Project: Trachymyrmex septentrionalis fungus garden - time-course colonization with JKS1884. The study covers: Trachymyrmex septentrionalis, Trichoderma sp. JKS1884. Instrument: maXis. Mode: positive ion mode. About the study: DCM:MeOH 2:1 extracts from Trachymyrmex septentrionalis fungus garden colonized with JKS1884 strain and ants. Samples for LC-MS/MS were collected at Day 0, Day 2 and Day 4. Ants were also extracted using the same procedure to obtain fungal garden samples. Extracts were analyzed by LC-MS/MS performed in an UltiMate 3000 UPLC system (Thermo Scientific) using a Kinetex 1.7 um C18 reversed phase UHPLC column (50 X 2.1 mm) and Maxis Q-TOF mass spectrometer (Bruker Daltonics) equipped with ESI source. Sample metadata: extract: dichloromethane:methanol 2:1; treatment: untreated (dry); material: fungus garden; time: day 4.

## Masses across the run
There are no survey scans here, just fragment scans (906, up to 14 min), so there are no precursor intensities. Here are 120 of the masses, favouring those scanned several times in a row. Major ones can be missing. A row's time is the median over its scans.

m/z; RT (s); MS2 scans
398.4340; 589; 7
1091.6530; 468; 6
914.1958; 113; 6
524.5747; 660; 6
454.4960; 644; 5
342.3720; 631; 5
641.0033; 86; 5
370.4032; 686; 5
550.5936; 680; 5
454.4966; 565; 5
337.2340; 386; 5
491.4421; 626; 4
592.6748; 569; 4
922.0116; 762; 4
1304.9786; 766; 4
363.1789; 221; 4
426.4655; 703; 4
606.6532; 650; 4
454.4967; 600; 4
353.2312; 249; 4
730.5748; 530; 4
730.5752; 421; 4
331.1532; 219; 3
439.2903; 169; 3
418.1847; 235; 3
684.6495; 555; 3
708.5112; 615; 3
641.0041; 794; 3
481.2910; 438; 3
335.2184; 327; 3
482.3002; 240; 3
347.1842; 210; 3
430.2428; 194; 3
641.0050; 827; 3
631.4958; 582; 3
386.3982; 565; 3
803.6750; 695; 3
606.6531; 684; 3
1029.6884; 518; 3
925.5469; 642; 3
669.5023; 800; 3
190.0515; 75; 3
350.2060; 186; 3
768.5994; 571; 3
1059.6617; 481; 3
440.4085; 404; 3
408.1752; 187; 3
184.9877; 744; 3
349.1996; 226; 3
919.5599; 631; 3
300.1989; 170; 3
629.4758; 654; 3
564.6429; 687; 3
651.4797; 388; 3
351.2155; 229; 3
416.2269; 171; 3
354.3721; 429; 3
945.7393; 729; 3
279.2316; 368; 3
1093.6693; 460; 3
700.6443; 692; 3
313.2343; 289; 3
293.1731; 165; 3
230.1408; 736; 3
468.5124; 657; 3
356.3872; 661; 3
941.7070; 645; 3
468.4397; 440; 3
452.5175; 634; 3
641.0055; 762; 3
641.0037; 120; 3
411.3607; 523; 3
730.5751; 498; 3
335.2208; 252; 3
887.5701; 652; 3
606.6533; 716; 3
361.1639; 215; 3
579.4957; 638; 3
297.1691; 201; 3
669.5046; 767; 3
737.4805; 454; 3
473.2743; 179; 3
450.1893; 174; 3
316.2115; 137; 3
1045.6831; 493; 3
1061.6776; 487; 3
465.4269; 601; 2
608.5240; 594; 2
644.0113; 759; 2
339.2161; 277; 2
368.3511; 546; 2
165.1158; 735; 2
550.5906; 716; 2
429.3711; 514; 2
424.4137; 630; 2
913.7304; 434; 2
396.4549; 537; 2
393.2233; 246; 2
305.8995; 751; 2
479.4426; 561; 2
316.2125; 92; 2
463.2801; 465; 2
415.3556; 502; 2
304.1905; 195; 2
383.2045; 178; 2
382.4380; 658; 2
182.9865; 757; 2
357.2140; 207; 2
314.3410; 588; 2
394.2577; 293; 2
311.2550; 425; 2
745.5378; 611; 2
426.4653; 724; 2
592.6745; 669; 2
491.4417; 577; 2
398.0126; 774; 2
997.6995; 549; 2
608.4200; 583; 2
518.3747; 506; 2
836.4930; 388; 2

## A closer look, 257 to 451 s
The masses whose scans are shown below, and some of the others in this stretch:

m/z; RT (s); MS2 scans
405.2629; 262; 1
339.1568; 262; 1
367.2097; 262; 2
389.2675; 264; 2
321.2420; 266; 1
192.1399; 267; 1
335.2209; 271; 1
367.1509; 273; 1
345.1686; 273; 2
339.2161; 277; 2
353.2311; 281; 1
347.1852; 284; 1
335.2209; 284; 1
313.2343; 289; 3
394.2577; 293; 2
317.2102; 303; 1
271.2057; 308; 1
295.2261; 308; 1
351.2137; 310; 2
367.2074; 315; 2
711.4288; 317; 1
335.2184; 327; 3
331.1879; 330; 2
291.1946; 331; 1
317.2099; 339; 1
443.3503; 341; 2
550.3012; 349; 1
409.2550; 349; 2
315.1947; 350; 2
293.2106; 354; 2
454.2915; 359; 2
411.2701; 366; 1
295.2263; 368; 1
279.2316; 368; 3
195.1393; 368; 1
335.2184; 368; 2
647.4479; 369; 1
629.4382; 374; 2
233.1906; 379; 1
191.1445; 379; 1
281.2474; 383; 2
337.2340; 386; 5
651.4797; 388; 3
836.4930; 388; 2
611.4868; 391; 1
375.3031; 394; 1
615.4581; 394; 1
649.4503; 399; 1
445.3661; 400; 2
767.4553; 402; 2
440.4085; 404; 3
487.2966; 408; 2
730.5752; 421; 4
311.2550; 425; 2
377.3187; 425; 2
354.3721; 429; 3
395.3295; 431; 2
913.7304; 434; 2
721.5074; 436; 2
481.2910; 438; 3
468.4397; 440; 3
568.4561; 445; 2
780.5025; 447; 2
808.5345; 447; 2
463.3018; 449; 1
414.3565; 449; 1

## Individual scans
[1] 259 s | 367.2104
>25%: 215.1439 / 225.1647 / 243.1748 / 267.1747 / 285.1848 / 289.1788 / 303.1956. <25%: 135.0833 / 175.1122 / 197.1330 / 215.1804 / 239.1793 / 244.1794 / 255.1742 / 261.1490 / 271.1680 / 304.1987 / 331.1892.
C20H31O6+; most likely C20H30O6 as [M+H]+. No structure assigned. Confidence 0.92.
Annotated peaks:
- m/z 175.1122 C12H15O+ (C8H16O5 lost)
- m/z 197.1330 C15H17+
- m/z 215.1439 C15H19O+ (C5H12O5 lost)
- m/z 215.1804 C16H23+ (C4H8O6 lost)
- m/z 225.1647 C17H21+
- m/z 239.1793 C18H23+
- m/z 243.1748 C17H23O+ (C3H8O5 lost)
- m/z 255.1742 C18H23O+
- m/z 261.1490 C16H21O3+ (C4H10O3 lost)
- m/z 267.1747 C19H23O+
- m/z 285.1848 C19H25O2+
- m/z 303.1956 C19H27O3+ (CH2O2 + H2O lost)

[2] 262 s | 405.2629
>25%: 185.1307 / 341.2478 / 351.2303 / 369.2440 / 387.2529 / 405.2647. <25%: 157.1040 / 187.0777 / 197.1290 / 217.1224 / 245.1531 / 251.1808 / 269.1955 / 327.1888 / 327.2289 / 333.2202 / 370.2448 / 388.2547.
The ion is C24H37O5+.

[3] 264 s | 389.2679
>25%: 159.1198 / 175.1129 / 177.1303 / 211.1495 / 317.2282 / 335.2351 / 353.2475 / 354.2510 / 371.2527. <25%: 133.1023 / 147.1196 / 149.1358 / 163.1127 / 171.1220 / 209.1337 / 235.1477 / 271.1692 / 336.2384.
The ion is C24H37O4+.

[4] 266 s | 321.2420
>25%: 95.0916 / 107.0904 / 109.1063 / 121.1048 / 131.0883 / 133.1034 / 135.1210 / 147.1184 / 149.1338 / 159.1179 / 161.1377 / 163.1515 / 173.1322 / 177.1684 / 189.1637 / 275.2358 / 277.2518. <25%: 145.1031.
The ion is C20H33O3+. This scan alone may not settle the call. Some main peaks are unassigned, so the spectrum may be mixed.

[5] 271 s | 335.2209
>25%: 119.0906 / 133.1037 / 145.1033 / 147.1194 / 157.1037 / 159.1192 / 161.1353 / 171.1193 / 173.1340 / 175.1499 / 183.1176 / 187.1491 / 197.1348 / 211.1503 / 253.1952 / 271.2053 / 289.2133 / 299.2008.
The ion is C20H31O4+. Another ion of the same compound would help confirm this. Some main peaks are unassigned, so the spectrum may be mixed.

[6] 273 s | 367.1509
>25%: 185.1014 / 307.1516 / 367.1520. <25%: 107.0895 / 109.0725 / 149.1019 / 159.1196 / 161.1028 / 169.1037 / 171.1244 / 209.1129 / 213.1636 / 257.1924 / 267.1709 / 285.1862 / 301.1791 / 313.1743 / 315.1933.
Ion formula probably C20H24NaO5+. Another ion of the same compound would help confirm this. Some main peaks are unassigned, so the spectrum may be mixed.

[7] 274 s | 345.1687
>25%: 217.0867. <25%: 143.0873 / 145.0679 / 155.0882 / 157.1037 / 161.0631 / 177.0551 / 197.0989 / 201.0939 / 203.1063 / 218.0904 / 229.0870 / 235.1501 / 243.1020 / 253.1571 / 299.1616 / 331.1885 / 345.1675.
C20H25O5+; most likely C20H24O5 as [M+H]+. No structure assigned. Confidence 0.97. Class: Prenol lipids.
Candidates for C20H24O5 [M+H]+, with the chance of each:
- CC(C(=O)O)c1ccc2c(c1)C(=O)CC1C(C)(C(=O)O)CCCC21C (in silico), p=19%
- CC1(C(=O)O)CCCC2(C)C3=C(CCC12)C(=O)C1=C(CC3)C(=O)OC1, p=5%
- none of these, p=76%
Annotated peaks:
- m/z 143.0873 C11H11+
- m/z 177.0551 C10H9O3+ (C10H16O2 lost)
- m/z 217.0867 C13H13O3+ (C7H12O2 lost)
- m/z 229.0870 C14H13O3+ (C6H12O2 lost)
- m/z 235.1501 C18H19+ (C2H6O5 lost)
- m/z 243.1020 C15H15O3+ (C5H10O2 lost)
- m/z 345.1675 precursor

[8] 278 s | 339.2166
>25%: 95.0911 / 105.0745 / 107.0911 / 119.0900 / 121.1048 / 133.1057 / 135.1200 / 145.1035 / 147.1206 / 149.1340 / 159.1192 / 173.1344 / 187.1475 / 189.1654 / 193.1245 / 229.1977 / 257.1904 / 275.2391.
The ion is C19H31O5+. This scan alone may not settle the call.

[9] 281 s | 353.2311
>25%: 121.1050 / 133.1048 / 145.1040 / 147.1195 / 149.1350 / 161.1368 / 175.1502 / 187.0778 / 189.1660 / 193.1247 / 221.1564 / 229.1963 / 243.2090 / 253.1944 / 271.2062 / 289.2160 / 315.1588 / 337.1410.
Ion formula probably C20H33O5+. Another ion of the same compound would help confirm this. Some main peaks are unassigned, so the spectrum may be mixed.

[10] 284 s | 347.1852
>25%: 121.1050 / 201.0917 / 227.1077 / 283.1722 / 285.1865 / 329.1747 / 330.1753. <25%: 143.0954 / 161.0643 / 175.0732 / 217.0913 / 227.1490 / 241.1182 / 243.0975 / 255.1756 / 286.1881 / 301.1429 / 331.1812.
C20H27O5+; most likely C20H26O5 as [M+H]+. No structure assigned.

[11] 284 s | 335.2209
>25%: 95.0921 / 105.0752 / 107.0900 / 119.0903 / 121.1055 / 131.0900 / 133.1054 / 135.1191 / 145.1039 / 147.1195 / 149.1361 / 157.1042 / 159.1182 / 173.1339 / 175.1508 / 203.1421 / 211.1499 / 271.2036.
The ion is C20H31O4+. This scan alone may not settle the call. Some main peaks are unassigned, so the spectrum may be mixed.

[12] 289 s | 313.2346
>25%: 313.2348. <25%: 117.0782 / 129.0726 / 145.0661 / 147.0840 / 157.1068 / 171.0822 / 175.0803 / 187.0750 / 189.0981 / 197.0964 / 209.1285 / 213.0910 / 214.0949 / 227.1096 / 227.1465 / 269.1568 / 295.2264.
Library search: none. No formula scored well. Losses from the precursor: H2O to 295.2264.

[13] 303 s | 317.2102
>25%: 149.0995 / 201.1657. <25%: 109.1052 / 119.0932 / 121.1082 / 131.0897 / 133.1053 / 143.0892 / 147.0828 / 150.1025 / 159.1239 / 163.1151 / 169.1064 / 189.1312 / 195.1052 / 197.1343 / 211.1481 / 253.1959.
C20H29O3+; most likely C20H28O3 as [M+H]+. No structure assigned. Some main peaks are unassigned, so the spectrum may be mixed.

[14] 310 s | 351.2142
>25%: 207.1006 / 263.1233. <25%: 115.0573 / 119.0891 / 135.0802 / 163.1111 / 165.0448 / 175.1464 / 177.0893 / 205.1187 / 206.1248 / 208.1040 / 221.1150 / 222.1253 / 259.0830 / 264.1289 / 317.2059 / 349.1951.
C18H32NaO5+; most likely C18H32O5 as [M+Na]+. No structure assigned. This scan alone may not settle the call. Confidence 0.89.
Annotated peaks:
- m/z 135.0802 C9H11O+
- m/z 163.1111 C9H16NaO+ (C9H16O4 lost)
- m/z 177.0893 C9H14NaO2+ (C9H18O3 lost)
- m/z 207.1006 C10H16NaO3+ (C8H16O2 lost)
- m/z 221.1150 C11H18NaO3+ (C7H14O2 lost)

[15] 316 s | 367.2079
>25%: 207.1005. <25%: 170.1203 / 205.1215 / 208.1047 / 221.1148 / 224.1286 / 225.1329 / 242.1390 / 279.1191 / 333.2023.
A weak lead: FA 18:2;O4, C18H32O6, [M+Na]+. Confidence 0.54.
Annotated peaks:
- m/z 205.1215 C11H18NaO2+ (C7H14O4 lost)
- m/z 207.1005 C10H16NaO3+ (C8H16O3 lost)
- m/z 221.1148 C11H18NaO3+ (C7H14O3 lost)

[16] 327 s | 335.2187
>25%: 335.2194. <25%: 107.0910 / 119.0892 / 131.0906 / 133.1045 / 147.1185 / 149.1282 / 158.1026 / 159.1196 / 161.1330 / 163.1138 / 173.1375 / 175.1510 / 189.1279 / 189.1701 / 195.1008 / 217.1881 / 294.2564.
Ion formula probably C18H32NaO4+.

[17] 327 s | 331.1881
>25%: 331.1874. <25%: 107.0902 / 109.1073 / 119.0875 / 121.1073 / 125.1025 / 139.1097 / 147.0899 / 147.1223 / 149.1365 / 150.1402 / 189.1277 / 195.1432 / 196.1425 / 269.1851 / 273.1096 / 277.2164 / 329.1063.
Ion formula probably C18H28NaO4+. This scan alone may not settle the call.

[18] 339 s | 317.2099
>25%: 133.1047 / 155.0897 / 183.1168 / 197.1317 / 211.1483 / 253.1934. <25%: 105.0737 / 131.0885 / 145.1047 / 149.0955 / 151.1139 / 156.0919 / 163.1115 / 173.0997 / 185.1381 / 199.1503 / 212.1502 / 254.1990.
The ion is C20H29O3+. This scan alone may not settle the call. Some main peaks are unassigned, so the spectrum may be mixed.

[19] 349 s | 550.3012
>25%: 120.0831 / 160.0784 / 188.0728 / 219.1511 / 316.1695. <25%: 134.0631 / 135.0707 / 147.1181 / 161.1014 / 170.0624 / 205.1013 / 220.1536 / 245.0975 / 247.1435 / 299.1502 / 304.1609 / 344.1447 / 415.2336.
C30H40N5O5+; most likely C30H39N5O5 as [M+H]+. No structure assigned. Confidence 0.76.
Annotated peaks:
- m/z 147.1181 C11H15+
- m/z 188.0728 C11H10NO2+
- m/z 205.1013 C16H13+
- m/z 219.1511 C13H19N2O+
- m/z 245.0975 C18H13O+
- m/z 299.1502 C16H19N4O2+
- m/z 344.1447 C23H20O3+•
- m/z 415.2336 C22H31N4O4+ (C8H9NO lost)

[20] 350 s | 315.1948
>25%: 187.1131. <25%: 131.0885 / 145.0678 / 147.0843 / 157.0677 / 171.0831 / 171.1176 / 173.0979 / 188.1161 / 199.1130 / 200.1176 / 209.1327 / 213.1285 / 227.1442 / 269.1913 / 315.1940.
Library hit: 1,4a-dimethyl-9-oxo-7-propan-2-yl-3,4,10,10a-tetrahydro-2H-phenanthrene-1-carboxylic acid; C20H26O3; [M+H]+; CC(C)c1ccc2c(c1)C(=O)CC1C(C)(C(=O)O)CCCC21C. (Lipids and lipid-like molecules > Prenol lipids).
Annotated peaks:
- m/z 171.1176 C13H15+ (C7H12O3 lost)
- m/z 173.0979 C12H13O+ (C8H14O2 lost)
- m/z 187.1131 C13H15O+ (C7H12O2 lost)
- m/z 199.1130 C14H15O+ (C6H12O2 lost)
- m/z 209.1327 C16H17+ (C4H10O3 lost)
- m/z 213.1285 C15H17O+ (C5H10O2 lost)
- m/z 227.1442 C16H19O+ (C4H8O2 lost)
- m/z 269.1913 C19H25O+ (CH2O2 lost)
- m/z 315.1940 precursor

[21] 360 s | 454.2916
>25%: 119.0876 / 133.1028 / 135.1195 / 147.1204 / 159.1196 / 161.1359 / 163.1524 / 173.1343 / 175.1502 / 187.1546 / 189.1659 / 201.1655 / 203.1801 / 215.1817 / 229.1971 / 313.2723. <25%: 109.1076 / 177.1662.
lysophosphatidylethanolamine; LPE 16:0; C21H44NO7P; [M+H]+.
Annotated peaks:
- m/z 133.1028 C10H13+
- m/z 173.1343 C13H17+
- m/z 175.1502 C13H19+
- m/z 189.1659 C14H21+
- m/z 201.1655 C15H21+
- m/z 203.1801 C15H23+
- m/z 215.1817 C16H23+
- m/z 229.1971 C17H25+

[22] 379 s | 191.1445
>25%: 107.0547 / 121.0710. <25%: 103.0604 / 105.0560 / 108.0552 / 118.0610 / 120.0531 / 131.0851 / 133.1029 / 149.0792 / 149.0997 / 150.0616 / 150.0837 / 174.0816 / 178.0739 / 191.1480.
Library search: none. No formula scored well. Losses from the precursor: C3H6 to 149.0997. Low-mass fragments fit 133.1029 C10H13+.

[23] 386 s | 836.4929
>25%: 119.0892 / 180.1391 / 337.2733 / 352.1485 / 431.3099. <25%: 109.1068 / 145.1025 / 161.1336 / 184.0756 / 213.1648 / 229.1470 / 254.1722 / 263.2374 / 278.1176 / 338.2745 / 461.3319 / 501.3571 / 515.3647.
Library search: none. No formula scored well. Low-mass fragments fit 161.1336 C12H17+, 145.1025 C11H13+.

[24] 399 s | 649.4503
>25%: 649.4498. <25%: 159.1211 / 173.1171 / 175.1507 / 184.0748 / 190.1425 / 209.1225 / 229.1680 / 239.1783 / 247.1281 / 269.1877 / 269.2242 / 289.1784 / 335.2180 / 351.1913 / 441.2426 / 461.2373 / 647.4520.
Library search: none. No formula scored well.

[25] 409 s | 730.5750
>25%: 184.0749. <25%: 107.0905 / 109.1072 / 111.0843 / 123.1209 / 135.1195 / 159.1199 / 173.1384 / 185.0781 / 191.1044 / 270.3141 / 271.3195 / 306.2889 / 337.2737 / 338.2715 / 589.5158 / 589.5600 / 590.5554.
The ion is C41H81NO7P+. Confidence 0.99. Class: Glycerophospholipids.
Annotated peaks:
- m/z 184.0749 C5H15NO4P+
- m/z 337.2737 C21H37O3+
- m/z 338.2715 C20H36NO3+
- m/z 589.5600 C39H73O3+ (C2H8NO4P lost)
- m/z 590.5554 C38H72NO3+ (C3H9O4P lost)

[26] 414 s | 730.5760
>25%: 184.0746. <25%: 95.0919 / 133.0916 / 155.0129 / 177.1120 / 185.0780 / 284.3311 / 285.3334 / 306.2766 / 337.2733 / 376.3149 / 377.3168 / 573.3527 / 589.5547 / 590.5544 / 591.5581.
The ion is C41H81NO7P+. Confidence 0.99. Class: Glycerophospholipids.
Annotated peaks:
- m/z 184.0746 C5H15NO4P+
- m/z 284.3311 C19H42N+
- m/z 589.5547 C39H73O3+ (C2H8NO4P lost)
- m/z 590.5544 C38H72NO3+ (C3H9O4P lost)

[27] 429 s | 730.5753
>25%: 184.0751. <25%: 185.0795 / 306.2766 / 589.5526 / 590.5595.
The ion is C41H81NO7P+. Confidence 0.99. Class: Glycerophospholipids.
Annotated peaks:
- m/z 184.0751 C5H15NO4P+

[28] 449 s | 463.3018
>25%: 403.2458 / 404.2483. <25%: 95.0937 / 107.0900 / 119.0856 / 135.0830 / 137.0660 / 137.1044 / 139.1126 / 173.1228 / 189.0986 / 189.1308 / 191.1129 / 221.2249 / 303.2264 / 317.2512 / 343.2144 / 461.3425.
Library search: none. No formula scored well. Low-mass fragments fit 119.0856 C9H11+.

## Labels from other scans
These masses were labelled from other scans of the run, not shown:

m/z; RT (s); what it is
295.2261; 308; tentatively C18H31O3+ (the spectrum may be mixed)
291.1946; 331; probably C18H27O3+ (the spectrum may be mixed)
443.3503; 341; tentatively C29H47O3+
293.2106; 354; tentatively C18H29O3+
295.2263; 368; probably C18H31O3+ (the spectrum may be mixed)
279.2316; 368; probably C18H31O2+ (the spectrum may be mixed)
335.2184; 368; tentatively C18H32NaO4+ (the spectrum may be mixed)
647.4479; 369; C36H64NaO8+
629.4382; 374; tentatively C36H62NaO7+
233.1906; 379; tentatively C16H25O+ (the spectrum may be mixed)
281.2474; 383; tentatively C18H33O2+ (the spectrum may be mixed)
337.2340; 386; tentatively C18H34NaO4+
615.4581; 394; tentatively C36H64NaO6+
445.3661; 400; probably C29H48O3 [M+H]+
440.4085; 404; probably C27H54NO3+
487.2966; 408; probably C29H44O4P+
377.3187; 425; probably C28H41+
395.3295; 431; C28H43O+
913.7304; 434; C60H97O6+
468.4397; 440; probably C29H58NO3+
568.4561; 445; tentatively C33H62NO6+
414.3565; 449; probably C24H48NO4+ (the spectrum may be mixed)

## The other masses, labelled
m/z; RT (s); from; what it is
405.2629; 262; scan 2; probably C24H37O5+
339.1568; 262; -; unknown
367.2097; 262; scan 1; probably C20H30O6 [M+H]+
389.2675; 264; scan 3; probably C24H37O4+
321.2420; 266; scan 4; probably C20H33O3+ (the spectrum may be mixed)
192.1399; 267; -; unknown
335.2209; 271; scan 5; probably C20H31O4+ (the spectrum may be mixed)
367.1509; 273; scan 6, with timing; probably [M+Na]+ of the molecule that gives 345.1686 (C20H24O5)
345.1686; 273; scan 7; probably C20H24O5 [M+H]+
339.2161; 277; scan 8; probably C19H31O5+
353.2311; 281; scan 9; tentatively C20H33O5+ (the spectrum may be mixed)
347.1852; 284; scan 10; probably C20H26O5 [M+H]+
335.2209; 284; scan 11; probably C20H31O4+ (the spectrum may be mixed)
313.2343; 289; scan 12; unknown
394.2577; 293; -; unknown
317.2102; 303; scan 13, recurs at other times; probably C20H28O3 [M+H]+ (the spectrum may be mixed) (perhaps background, or a peak's tail)
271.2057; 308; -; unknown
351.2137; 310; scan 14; probably C18H32O5 [M+Na]+
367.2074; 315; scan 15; tentatively FA 18:2;O4, C18H32O6 [M+Na]+
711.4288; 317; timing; probably [2M+Na]+ of the molecule that gives 367.2074 (tentatively FA 18:2;O4)
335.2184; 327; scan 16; tentatively C18H32NaO4+
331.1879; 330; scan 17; tentatively C18H28NaO4+
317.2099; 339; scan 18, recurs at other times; probably C20H29O3+ (the spectrum may be mixed) (perhaps background, or a peak's tail)
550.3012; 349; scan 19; probably C30H39N5O5 [M+H]+
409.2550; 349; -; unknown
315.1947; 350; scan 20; putatively 1,4a-dimethyl-9-oxo-7-propan-2-yl-3,4,10,10a-tetrahydro-2H-phenanthrene-1-carboxylic acid, C20H26O3 [M+H]+
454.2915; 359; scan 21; LPE 16:0, C21H44NO7P [M+H]+
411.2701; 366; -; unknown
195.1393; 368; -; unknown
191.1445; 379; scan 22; unknown
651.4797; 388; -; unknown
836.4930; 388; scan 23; unknown
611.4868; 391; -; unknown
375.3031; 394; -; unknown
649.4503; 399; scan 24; unknown
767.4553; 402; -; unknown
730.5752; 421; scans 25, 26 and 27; C41H81NO7P+
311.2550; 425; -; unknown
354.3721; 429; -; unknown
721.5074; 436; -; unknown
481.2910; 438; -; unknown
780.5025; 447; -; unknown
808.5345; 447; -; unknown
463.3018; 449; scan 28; unknown

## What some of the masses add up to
- At 273 s, 2 masses probably come from one molecule, C20H24O5: 345.1686 [M+H]+ and 367.1509 [M+Na]+.
- At 315 s, 2 masses probably come from one molecule, tentatively FA 18:2;O4 (C18H32O6): 367.2074 [M+Na]+ and 711.4288 [2M+Na]+.